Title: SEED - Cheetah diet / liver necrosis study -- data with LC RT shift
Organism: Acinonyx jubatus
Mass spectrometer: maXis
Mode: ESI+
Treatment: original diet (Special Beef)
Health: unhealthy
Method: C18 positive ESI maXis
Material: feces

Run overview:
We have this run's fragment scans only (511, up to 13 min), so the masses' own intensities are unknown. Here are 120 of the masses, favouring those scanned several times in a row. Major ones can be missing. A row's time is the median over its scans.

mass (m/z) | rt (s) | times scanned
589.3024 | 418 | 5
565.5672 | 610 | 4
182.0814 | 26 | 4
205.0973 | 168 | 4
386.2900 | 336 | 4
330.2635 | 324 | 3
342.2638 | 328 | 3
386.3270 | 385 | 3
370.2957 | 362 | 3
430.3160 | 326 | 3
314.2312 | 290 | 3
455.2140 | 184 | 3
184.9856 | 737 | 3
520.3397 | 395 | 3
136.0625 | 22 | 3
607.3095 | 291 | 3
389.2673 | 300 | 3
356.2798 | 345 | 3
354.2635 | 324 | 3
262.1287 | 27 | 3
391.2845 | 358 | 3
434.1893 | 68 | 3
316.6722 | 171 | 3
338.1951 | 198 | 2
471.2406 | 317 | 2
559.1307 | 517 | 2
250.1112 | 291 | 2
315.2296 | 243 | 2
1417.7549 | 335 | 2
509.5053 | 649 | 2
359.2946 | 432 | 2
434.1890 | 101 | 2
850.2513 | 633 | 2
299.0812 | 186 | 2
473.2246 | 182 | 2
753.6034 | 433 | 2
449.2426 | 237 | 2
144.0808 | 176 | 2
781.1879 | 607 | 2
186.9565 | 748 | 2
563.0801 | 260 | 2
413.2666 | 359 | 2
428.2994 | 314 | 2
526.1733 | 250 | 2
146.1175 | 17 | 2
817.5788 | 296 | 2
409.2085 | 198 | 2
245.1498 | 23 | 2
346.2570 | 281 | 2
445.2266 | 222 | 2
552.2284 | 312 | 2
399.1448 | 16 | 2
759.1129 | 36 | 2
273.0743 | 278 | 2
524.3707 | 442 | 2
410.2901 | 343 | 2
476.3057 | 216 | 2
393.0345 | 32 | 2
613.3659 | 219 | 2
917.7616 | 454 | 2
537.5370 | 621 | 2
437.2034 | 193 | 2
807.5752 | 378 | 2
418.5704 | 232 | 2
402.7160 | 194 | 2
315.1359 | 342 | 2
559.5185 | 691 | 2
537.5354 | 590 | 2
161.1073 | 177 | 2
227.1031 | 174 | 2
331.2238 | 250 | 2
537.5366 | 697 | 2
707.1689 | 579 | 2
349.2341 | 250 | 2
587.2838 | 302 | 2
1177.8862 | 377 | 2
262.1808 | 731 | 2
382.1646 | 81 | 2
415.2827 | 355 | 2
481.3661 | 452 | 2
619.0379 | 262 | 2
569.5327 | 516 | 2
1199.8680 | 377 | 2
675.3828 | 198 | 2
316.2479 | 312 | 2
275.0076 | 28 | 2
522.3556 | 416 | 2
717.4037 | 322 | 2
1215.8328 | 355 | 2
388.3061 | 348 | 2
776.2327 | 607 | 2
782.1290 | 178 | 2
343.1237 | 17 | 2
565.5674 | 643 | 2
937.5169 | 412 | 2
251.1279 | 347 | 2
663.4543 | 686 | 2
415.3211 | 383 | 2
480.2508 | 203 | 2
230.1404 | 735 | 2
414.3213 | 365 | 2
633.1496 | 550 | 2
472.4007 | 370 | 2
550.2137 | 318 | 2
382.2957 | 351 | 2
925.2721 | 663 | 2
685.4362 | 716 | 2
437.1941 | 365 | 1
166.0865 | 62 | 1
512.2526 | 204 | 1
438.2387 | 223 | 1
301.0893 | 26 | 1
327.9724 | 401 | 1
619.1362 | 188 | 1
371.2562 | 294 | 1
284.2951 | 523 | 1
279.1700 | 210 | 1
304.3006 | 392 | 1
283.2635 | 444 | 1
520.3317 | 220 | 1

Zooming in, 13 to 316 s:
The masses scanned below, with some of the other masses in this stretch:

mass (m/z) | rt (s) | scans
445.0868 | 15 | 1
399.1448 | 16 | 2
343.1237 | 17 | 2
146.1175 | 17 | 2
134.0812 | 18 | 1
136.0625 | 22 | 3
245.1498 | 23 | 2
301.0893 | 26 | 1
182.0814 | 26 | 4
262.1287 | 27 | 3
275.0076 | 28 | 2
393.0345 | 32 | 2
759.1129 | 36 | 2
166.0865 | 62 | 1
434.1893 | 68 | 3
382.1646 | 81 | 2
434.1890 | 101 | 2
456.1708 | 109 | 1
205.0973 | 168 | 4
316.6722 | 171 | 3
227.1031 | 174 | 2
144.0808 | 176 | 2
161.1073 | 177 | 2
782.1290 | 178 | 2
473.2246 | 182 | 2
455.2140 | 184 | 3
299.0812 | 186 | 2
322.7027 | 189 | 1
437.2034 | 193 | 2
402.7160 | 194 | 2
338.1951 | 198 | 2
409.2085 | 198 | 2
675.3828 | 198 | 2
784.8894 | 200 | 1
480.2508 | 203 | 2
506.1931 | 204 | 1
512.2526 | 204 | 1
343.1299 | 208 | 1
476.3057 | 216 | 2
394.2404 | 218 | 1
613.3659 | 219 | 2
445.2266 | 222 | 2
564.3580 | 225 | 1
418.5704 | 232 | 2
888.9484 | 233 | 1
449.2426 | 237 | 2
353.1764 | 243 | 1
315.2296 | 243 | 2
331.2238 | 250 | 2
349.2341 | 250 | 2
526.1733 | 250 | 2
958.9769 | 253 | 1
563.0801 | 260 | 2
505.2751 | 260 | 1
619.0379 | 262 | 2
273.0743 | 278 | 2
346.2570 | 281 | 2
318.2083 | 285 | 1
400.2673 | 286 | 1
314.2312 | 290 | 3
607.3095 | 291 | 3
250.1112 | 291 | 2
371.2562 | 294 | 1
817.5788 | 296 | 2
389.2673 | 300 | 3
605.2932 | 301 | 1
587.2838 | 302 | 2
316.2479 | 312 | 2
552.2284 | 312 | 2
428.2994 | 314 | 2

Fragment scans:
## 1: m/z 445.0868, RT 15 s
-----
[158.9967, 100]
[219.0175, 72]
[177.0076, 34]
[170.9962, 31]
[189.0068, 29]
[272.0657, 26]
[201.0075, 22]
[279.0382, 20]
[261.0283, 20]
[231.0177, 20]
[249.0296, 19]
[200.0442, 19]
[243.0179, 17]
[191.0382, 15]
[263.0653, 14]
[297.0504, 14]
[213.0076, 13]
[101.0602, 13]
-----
Low-mass fragments fit 101.0602 C5H9O2+.

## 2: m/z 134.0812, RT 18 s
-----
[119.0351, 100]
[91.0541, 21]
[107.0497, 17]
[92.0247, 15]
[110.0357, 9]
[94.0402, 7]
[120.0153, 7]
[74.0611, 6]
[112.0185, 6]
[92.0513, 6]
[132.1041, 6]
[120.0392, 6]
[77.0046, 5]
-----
No confident match or formula.

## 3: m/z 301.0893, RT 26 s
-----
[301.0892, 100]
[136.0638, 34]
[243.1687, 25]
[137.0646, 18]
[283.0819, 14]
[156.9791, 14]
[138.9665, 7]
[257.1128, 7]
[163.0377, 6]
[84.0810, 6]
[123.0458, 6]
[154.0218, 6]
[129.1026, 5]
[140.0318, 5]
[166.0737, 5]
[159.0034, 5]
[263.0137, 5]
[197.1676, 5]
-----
Low-mass fragments fit 84.0810 C5H10N+. Possible markers: 84.0810 (lysine or pipecolate immonium).

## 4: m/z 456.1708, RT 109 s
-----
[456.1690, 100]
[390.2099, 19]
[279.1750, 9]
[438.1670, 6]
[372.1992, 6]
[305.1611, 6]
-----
Likely formula C17H31N5O4S2 ([M+Na]+, ion C17H31N5NaO4S2+). Another ion of the same compound would help confirm this. Estimated probability 0.80.
Fragment ions:
m/z 390.2099 C17H29N5NaO4+ loss of H2S2
m/z 456.1690 C17H31N5NaO4S2+ precursor

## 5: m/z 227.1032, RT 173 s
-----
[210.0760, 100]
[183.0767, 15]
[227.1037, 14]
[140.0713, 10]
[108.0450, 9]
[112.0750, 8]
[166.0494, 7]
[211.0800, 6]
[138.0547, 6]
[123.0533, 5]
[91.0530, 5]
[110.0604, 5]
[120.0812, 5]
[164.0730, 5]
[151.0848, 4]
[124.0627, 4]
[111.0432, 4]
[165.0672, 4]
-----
Likely formula C10H14N2O4 ([M+H]+, ion C10H15N2O4+). Estimated probability 0.76.
Candidates for C10H14N2O4 [M+H]+, with the chance of each:
Porphobilinogen, NCc1[nH]cc(CCC(=O)O)c1CC(=O)O, p=18%
other, p=82%
Fragment ions:
m/z 108.0450 C6H6NO+ loss of C4H9NO3
m/z 110.0604 C6H8NO+ loss of C4H7NO3
m/z 111.0432 C6H7O2+ loss of C4H8N2O2
m/z 112.0750 C6H10NO+ loss of C4H5NO3
m/z 120.0812 C8H10N+ loss of C2H5NO4
m/z 138.0547 C7H8NO2+ loss of C3H7NO2
m/z 140.0713 C7H10NO2+ loss of C3H5NO2
m/z 166.0494 C8H8NO3+ loss of C2H7NO
m/z 183.0767 C8H11N2O3+ loss of C2H4O
m/z 210.0760 C10H12NO4+ loss of NH3
m/z 227.1037 C10H15N2O4+ precursor

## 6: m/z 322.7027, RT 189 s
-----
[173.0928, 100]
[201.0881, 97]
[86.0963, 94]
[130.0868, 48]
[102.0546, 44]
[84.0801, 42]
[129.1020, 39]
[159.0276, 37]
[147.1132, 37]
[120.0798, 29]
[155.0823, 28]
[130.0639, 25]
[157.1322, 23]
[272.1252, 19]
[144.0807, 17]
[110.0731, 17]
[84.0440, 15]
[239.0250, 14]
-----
Low-mass fragments fit 102.0546 C4H8NO2+, 86.0963 C5H12N+, 84.0801 C5H10N+, 84.0440 C4H6NO+. Possible markers: 86.0963 (leucine or isoleucine immonium), 84.0801 (lysine or pipecolate immonium).

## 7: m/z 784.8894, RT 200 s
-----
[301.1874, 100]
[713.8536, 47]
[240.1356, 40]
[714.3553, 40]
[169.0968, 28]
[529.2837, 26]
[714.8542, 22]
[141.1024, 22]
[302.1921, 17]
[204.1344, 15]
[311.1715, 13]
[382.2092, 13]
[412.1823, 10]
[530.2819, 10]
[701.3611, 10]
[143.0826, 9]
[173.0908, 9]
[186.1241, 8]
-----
Low-mass fragments fit 169.0968 C8H13N2O2+, 141.1024 C7H13N2O+.

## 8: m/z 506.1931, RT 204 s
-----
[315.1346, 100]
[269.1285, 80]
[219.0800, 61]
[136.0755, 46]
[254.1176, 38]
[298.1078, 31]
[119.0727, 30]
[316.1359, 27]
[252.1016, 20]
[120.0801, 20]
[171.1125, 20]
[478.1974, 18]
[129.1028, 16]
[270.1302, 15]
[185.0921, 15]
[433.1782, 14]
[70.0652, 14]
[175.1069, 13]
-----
Likely calcium adduct ion: CaC15H38N4O10S+. Estimated probability 0.50.

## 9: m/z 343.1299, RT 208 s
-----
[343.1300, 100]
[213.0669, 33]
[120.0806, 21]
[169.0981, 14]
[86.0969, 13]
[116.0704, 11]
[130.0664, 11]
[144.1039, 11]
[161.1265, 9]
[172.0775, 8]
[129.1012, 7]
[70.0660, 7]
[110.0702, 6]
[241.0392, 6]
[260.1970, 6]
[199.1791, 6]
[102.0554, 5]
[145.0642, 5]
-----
Low-mass fragments fit 120.0806 C8H10N+, 116.0704 C5H10NO2+, 102.0554 C4H8NO2+, 86.0969 C5H12N+. Possible markers: 120.0806 (phenylalanine immonium), 86.0969 (leucine or isoleucine immonium).

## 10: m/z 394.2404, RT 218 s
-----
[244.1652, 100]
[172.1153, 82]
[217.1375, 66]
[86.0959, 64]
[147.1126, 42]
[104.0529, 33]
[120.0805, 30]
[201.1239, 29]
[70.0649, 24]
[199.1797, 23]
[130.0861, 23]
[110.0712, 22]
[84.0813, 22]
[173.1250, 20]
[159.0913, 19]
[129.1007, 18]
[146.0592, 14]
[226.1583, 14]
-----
Low-mass fragments fit 159.0913 C10H11N2+, 147.1126 C6H15N2O2+, 130.0861 C6H12NO2+, 120.0805 C8H10N+, 110.0712 C5H8N3+, 86.0959 C5H12N+, 84.0813 C5H10N+, 70.0649 C4H8N+. Possible markers: 159.0913 (tryptophan immonium), 120.0805 (phenylalanine immonium), 110.0712 (histidine immonium).

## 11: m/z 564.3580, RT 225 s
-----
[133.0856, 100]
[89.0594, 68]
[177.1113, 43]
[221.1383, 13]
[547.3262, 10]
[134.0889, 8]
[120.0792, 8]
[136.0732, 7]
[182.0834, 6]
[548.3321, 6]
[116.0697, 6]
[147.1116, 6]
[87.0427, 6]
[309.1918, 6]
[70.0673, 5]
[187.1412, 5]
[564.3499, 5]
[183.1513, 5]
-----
Likely dodecaethylene glycol, OCCOCCOCCOCCOCCOCCOCCOCCOCCOCCOCCOCCO (C24H50O13, [M+NH4]+). Estimated probability 0.89.
Candidates for C24H50O13 [M+NH4]+, with the chance of each:
dodecaethylene glycol, OCCOCCOCCOCCOCCOCCOCCOCCOCCOCCOCCOCCO, p=89%
other, p=11%
Fragment ions:
m/z 89.0594 C4H9O2+ (piece *CCOCCO)
m/z 133.0856 C6H13O3+ (piece *CCOCCOCCO)
m/z 177.1113 C8H17O4+ (piece *CCOCCOCCOCCO)
m/z 221.1383 C10H21O5+ (piece *CCOCCOCCOCCOCCO)
m/z 309.1918 C14H29O7+ (piece *CCOCCOCCOCCOCCOCCOCCO)

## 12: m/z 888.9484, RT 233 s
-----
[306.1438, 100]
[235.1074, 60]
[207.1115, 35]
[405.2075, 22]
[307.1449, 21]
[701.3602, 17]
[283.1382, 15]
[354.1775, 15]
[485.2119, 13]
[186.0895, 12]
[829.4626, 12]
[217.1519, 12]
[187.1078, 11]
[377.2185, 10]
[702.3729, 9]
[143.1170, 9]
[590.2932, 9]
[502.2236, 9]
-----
No confident match or formula.

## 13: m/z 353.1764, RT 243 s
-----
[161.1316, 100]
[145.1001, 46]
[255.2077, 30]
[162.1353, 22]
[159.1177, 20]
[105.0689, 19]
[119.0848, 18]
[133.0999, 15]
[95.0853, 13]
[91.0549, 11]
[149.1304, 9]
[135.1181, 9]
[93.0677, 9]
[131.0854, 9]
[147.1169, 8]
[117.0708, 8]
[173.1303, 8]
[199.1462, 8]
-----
Low-mass fragments fit 147.1169 C11H15+, 131.0854 C10H11+, 95.0853 C7H11+.

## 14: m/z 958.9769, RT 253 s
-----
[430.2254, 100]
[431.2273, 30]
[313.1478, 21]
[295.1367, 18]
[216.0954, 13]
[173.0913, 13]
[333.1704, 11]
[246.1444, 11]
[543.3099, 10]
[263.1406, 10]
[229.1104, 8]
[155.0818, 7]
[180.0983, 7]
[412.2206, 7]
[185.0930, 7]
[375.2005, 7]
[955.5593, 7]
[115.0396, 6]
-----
Low-mass fragments fit 173.0913 C7H13N2O3+, 155.0818 C7H11N2O2+, 115.0396 C5H7O3+.

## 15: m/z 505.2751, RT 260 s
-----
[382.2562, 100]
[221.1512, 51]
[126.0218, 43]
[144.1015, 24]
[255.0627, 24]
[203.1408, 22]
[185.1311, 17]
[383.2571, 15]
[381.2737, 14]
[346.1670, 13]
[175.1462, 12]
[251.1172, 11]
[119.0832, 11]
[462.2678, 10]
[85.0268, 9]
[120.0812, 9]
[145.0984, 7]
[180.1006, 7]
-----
Low-mass fragments fit 120.0812 C8H10N+.

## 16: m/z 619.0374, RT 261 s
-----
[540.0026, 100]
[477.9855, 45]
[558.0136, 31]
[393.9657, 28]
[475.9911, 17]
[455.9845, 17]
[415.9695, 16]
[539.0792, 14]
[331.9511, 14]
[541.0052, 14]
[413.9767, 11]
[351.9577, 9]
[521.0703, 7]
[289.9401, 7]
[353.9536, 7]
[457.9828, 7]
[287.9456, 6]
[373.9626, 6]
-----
Reads as inorganic or metal-containing ion. Estimated probability 0.80.

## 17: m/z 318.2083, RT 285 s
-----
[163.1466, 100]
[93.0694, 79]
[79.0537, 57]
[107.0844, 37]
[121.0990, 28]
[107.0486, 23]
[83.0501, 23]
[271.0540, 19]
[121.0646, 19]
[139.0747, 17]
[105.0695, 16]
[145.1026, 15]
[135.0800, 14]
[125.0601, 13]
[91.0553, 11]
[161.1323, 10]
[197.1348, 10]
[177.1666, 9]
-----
Low-mass fragments fit 125.0601 C7H9O2+, 105.0695 C8H9+, 93.0694 C7H9+, 79.0537 C6H7+.

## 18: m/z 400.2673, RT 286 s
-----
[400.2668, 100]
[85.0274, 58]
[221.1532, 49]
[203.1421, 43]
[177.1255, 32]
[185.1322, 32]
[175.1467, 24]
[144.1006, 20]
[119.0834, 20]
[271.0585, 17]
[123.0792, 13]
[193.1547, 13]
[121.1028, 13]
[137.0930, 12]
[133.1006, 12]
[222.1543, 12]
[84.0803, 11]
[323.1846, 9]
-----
Low-mass fragments fit 133.1006 C10H13+, 84.0803 C5H10N+. Possible markers: 84.0803 (lysine or pipecolate immonium).

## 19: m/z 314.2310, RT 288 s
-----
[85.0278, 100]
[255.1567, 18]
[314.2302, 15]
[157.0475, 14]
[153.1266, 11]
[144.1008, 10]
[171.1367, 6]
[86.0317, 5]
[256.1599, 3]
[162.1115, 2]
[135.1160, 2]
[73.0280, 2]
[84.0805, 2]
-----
Ion formula probably C15H33NNaO4+. Another ion of the same compound would help confirm this. Estimated probability 0.75.
Fragment ions:
m/z 85.0278 C4H5O2+
m/z 153.1266 C10H17O+
m/z 157.0475 C5H10NaO4+ loss of C10H23N
m/z 255.1567 C12H24NaO4+ loss of C3H9N
m/z 314.2302 C15H33NNaO4+ precursor

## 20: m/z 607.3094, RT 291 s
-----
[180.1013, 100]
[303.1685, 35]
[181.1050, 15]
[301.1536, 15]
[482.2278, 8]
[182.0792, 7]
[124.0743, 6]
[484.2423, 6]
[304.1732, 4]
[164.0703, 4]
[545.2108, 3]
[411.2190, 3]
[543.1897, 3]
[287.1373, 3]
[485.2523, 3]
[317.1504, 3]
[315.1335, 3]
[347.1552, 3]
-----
Likely formula C33H42N4O7 ([M+H]+, ion C33H43N4O7+). Estimated probability 0.87. Likely class: Tetrapyrroles and derivatives.
Fragment ions:
m/z 180.1013 C10H14NO2+
m/z 301.1536 C17H21N2O3+
m/z 482.2278 C26H32N3O6+ loss of C7H11NO
m/z 484.2423 C26H34N3O6+ loss of C7H9NO

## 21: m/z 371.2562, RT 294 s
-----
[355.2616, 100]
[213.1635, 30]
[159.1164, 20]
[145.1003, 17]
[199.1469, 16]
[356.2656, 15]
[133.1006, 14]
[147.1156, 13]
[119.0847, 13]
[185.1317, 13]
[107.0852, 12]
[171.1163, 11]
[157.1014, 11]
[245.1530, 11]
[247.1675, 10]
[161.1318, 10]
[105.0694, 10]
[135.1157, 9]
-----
The ion is C24H35O3+. Estimated probability 1.00. Likely class: Steroids and steroid derivatives.
Fragment ions:
m/z 105.0694 C8H9+
m/z 107.0852 C8H11+
m/z 119.0847 C9H11+
m/z 133.1006 C10H13+
m/z 145.1003 C11H13+
m/z 157.1014 C12H13+
m/z 159.1164 C12H15+
m/z 161.1318 C12H17+
m/z 171.1163 C13H15+
m/z 185.1317 C14H17+ loss of C10H18O3
m/z 213.1635 C16H21+ loss of C8H14O3
m/z 245.1530 C16H21O2+ loss of C8H14O

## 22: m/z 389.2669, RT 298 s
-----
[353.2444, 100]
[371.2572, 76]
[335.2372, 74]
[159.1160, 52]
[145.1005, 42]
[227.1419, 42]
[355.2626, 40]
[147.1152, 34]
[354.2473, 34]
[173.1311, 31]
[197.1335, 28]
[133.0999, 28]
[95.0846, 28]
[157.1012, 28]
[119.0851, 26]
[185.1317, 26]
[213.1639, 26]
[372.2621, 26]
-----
The ion is C24H37O4+. Estimated probability 1.00. Likely class: Steroids and steroid derivatives.
Fragment ions:
m/z 95.0846 C7H11+
m/z 119.0851 C9H11+
m/z 145.1005 C11H13+
m/z 157.1012 C12H13+
m/z 159.1160 C12H15+
m/z 185.1317 C14H17+
m/z 213.1639 C16H21+ loss of C8H16O4
m/z 335.2372 C24H31O+ loss of 3 H2O
m/z 371.2572 C24H35O3+ loss of H2O

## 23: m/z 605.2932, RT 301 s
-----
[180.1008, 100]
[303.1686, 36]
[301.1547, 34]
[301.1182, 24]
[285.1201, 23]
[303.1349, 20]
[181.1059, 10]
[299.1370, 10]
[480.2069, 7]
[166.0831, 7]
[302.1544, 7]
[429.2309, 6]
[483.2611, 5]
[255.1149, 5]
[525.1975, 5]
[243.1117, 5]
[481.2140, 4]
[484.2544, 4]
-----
Unassigned.

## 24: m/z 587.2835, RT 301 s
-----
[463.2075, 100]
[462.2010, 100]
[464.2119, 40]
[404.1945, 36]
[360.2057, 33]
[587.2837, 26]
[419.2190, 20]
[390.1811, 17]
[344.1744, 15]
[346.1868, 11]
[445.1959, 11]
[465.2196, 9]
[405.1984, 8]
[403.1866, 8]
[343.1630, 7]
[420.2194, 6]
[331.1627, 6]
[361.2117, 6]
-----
Likely formula C33H38N4O6 ([M+H]+, ion C33H39N4O6+). Estimated probability 0.91.
Candidates for C33H38N4O6 [M+H]+, with the chance of each:
C=CC1=C(C)C(=O)NC1=CC1=NC(=Cc2[nH]c(CC3NC(=O)C(CC)=C3C)c(C)c2CCC(=O)O)C(CCC(=O)O)=C1C (in silico), p=12%
other, p=88%
Fragment ions:
m/z 344.1744 C22H22N3O+
m/z 360.2057 C23H26N3O+
m/z 390.1811 C23H24N3O3+ loss of C10H15NO3
m/z 403.1866 C21H27N2O6+ loss of C12H12N2
m/z 404.1945 C21H28N2O6+•
m/z 419.2190 C22H31N2O6+ loss of C11H8N2
m/z 462.2010 C26H28N3O5+ loss of C7H11NO
m/z 587.2837 C33H39N4O6+ precursor

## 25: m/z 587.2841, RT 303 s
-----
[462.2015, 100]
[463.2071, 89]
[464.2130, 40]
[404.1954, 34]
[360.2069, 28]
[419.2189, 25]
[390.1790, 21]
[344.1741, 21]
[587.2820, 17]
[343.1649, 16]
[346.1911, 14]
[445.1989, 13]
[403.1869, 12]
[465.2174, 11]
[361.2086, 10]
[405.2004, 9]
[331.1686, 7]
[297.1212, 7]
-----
Likely formula C33H38N4O6 ([M+H]+, ion C33H39N4O6+). Estimated probability 0.91.
Candidates for C33H38N4O6 [M+H]+, with the chance of each:
C=CC1=C(C)C(=O)NC1=CC1=NC(=Cc2[nH]c(CC3NC(=O)C(CC)=C3C)c(C)c2CCC(=O)O)C(CCC(=O)O)=C1C (in silico), p=12%
other, p=88%
Fragment ions:
m/z 331.1686 C23H23O2+
m/z 343.1649 C19H23N2O4+
m/z 344.1741 C19H24N2O4+•
m/z 346.1911 C22H24N3O+
m/z 360.2069 C23H26N3O+
m/z 390.1790 C20H26N2O6+•
m/z 403.1869 C21H27N2O6+ loss of C12H12N2
m/z 404.1954 C24H26N3O3+ loss of C9H13NO3
m/z 419.2189 C22H31N2O6+ loss of C11H8N2
m/z 445.1989 C26H27N3O4+•
m/z 462.2015 C26H28N3O5+ loss of C7H11NO
m/z 587.2820 C33H39N4O6+ precursor

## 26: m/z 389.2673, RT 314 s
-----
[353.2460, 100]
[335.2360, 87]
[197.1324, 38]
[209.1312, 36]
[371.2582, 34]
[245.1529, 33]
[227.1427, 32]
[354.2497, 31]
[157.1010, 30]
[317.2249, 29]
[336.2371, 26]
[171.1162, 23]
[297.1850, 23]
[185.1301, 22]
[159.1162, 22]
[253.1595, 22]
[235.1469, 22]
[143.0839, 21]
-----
The ion is C24H37O4+. Estimated probability 1.00.
Fragment ions:
m/z 157.1010 C12H13+
m/z 159.1162 C12H15+
m/z 171.1162 C13H15+
m/z 197.1324 C15H17+ loss of C9H20O4
m/z 227.1427 C16H19O+ loss of C8H18O3
m/z 245.1529 C16H21O2+ loss of C8H16O2
m/z 335.2360 C24H31O+ loss of 3 H2O
m/z 353.2460 C24H33O2+ loss of 2 H2O
m/z 371.2582 C24H35O3+ loss of H2O

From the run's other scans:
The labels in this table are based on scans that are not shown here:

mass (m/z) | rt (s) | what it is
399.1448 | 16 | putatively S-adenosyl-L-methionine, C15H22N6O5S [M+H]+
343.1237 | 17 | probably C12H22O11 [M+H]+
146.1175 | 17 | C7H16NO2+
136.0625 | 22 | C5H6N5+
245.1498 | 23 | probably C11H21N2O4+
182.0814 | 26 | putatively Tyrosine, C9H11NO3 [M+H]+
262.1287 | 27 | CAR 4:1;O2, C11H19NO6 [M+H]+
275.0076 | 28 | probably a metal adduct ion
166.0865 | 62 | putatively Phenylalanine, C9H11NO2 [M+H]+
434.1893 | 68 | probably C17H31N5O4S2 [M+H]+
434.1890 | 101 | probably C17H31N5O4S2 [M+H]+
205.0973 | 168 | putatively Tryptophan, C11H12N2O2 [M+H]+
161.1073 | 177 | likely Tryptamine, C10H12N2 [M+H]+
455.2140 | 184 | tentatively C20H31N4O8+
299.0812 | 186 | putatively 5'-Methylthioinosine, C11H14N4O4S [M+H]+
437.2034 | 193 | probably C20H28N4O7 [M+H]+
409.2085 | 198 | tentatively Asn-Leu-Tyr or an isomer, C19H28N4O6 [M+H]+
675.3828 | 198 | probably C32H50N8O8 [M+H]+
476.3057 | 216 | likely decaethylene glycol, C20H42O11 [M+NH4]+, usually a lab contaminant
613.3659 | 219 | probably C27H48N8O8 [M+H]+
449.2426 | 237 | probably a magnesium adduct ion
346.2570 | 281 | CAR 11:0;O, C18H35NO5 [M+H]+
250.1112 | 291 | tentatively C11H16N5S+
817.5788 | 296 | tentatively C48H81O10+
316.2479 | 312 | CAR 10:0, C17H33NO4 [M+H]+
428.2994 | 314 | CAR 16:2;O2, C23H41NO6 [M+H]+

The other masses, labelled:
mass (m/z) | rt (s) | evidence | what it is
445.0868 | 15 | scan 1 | unknown
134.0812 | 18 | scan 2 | unknown
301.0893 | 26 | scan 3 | unknown
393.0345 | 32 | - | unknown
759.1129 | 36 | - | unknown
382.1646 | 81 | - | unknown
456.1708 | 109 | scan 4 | probably C17H31N5O4S2 [M+Na]+
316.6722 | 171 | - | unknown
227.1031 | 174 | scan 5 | probably C10H14N2O4 [M+H]+
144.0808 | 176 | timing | probably [M+H-NH3]+ of the molecule that gives 161.1073 (likely Tryptamine)
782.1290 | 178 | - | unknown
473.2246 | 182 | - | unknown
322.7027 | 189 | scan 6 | unknown
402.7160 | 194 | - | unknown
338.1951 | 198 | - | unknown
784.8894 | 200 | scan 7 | unknown
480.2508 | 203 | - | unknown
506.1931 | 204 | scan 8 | probably a calcium adduct ion
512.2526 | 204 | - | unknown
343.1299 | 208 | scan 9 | unknown
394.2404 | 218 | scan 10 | unknown
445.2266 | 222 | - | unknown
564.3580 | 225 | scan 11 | likely dodecaethylene glycol, C24H50O13 [M+NH4]+, usually a lab contaminant
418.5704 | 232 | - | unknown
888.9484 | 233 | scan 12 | unknown
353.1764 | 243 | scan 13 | unknown
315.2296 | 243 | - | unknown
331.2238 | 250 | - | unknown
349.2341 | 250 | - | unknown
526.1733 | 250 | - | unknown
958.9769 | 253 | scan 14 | unknown
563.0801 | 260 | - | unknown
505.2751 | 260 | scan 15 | unknown
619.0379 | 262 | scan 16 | probably an inorganic or metal-containing ion
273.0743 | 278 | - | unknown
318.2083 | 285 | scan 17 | unknown
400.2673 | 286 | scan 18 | unknown
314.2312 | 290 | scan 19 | tentatively C15H33NNaO4+
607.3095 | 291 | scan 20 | probably C33H42N4O7 [M+H]+
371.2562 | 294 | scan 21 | C24H35O3+
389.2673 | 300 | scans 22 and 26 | C24H37O4+
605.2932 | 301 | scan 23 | unknown
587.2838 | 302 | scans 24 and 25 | probably C33H38N4O6 [M+H]+
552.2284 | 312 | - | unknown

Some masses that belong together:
- At 177 s, 2 masses probably come from one molecule, likely Tryptamine (C10H12N2): 161.1073 [M+H]+ and 144.0808 [M+H-NH3]+.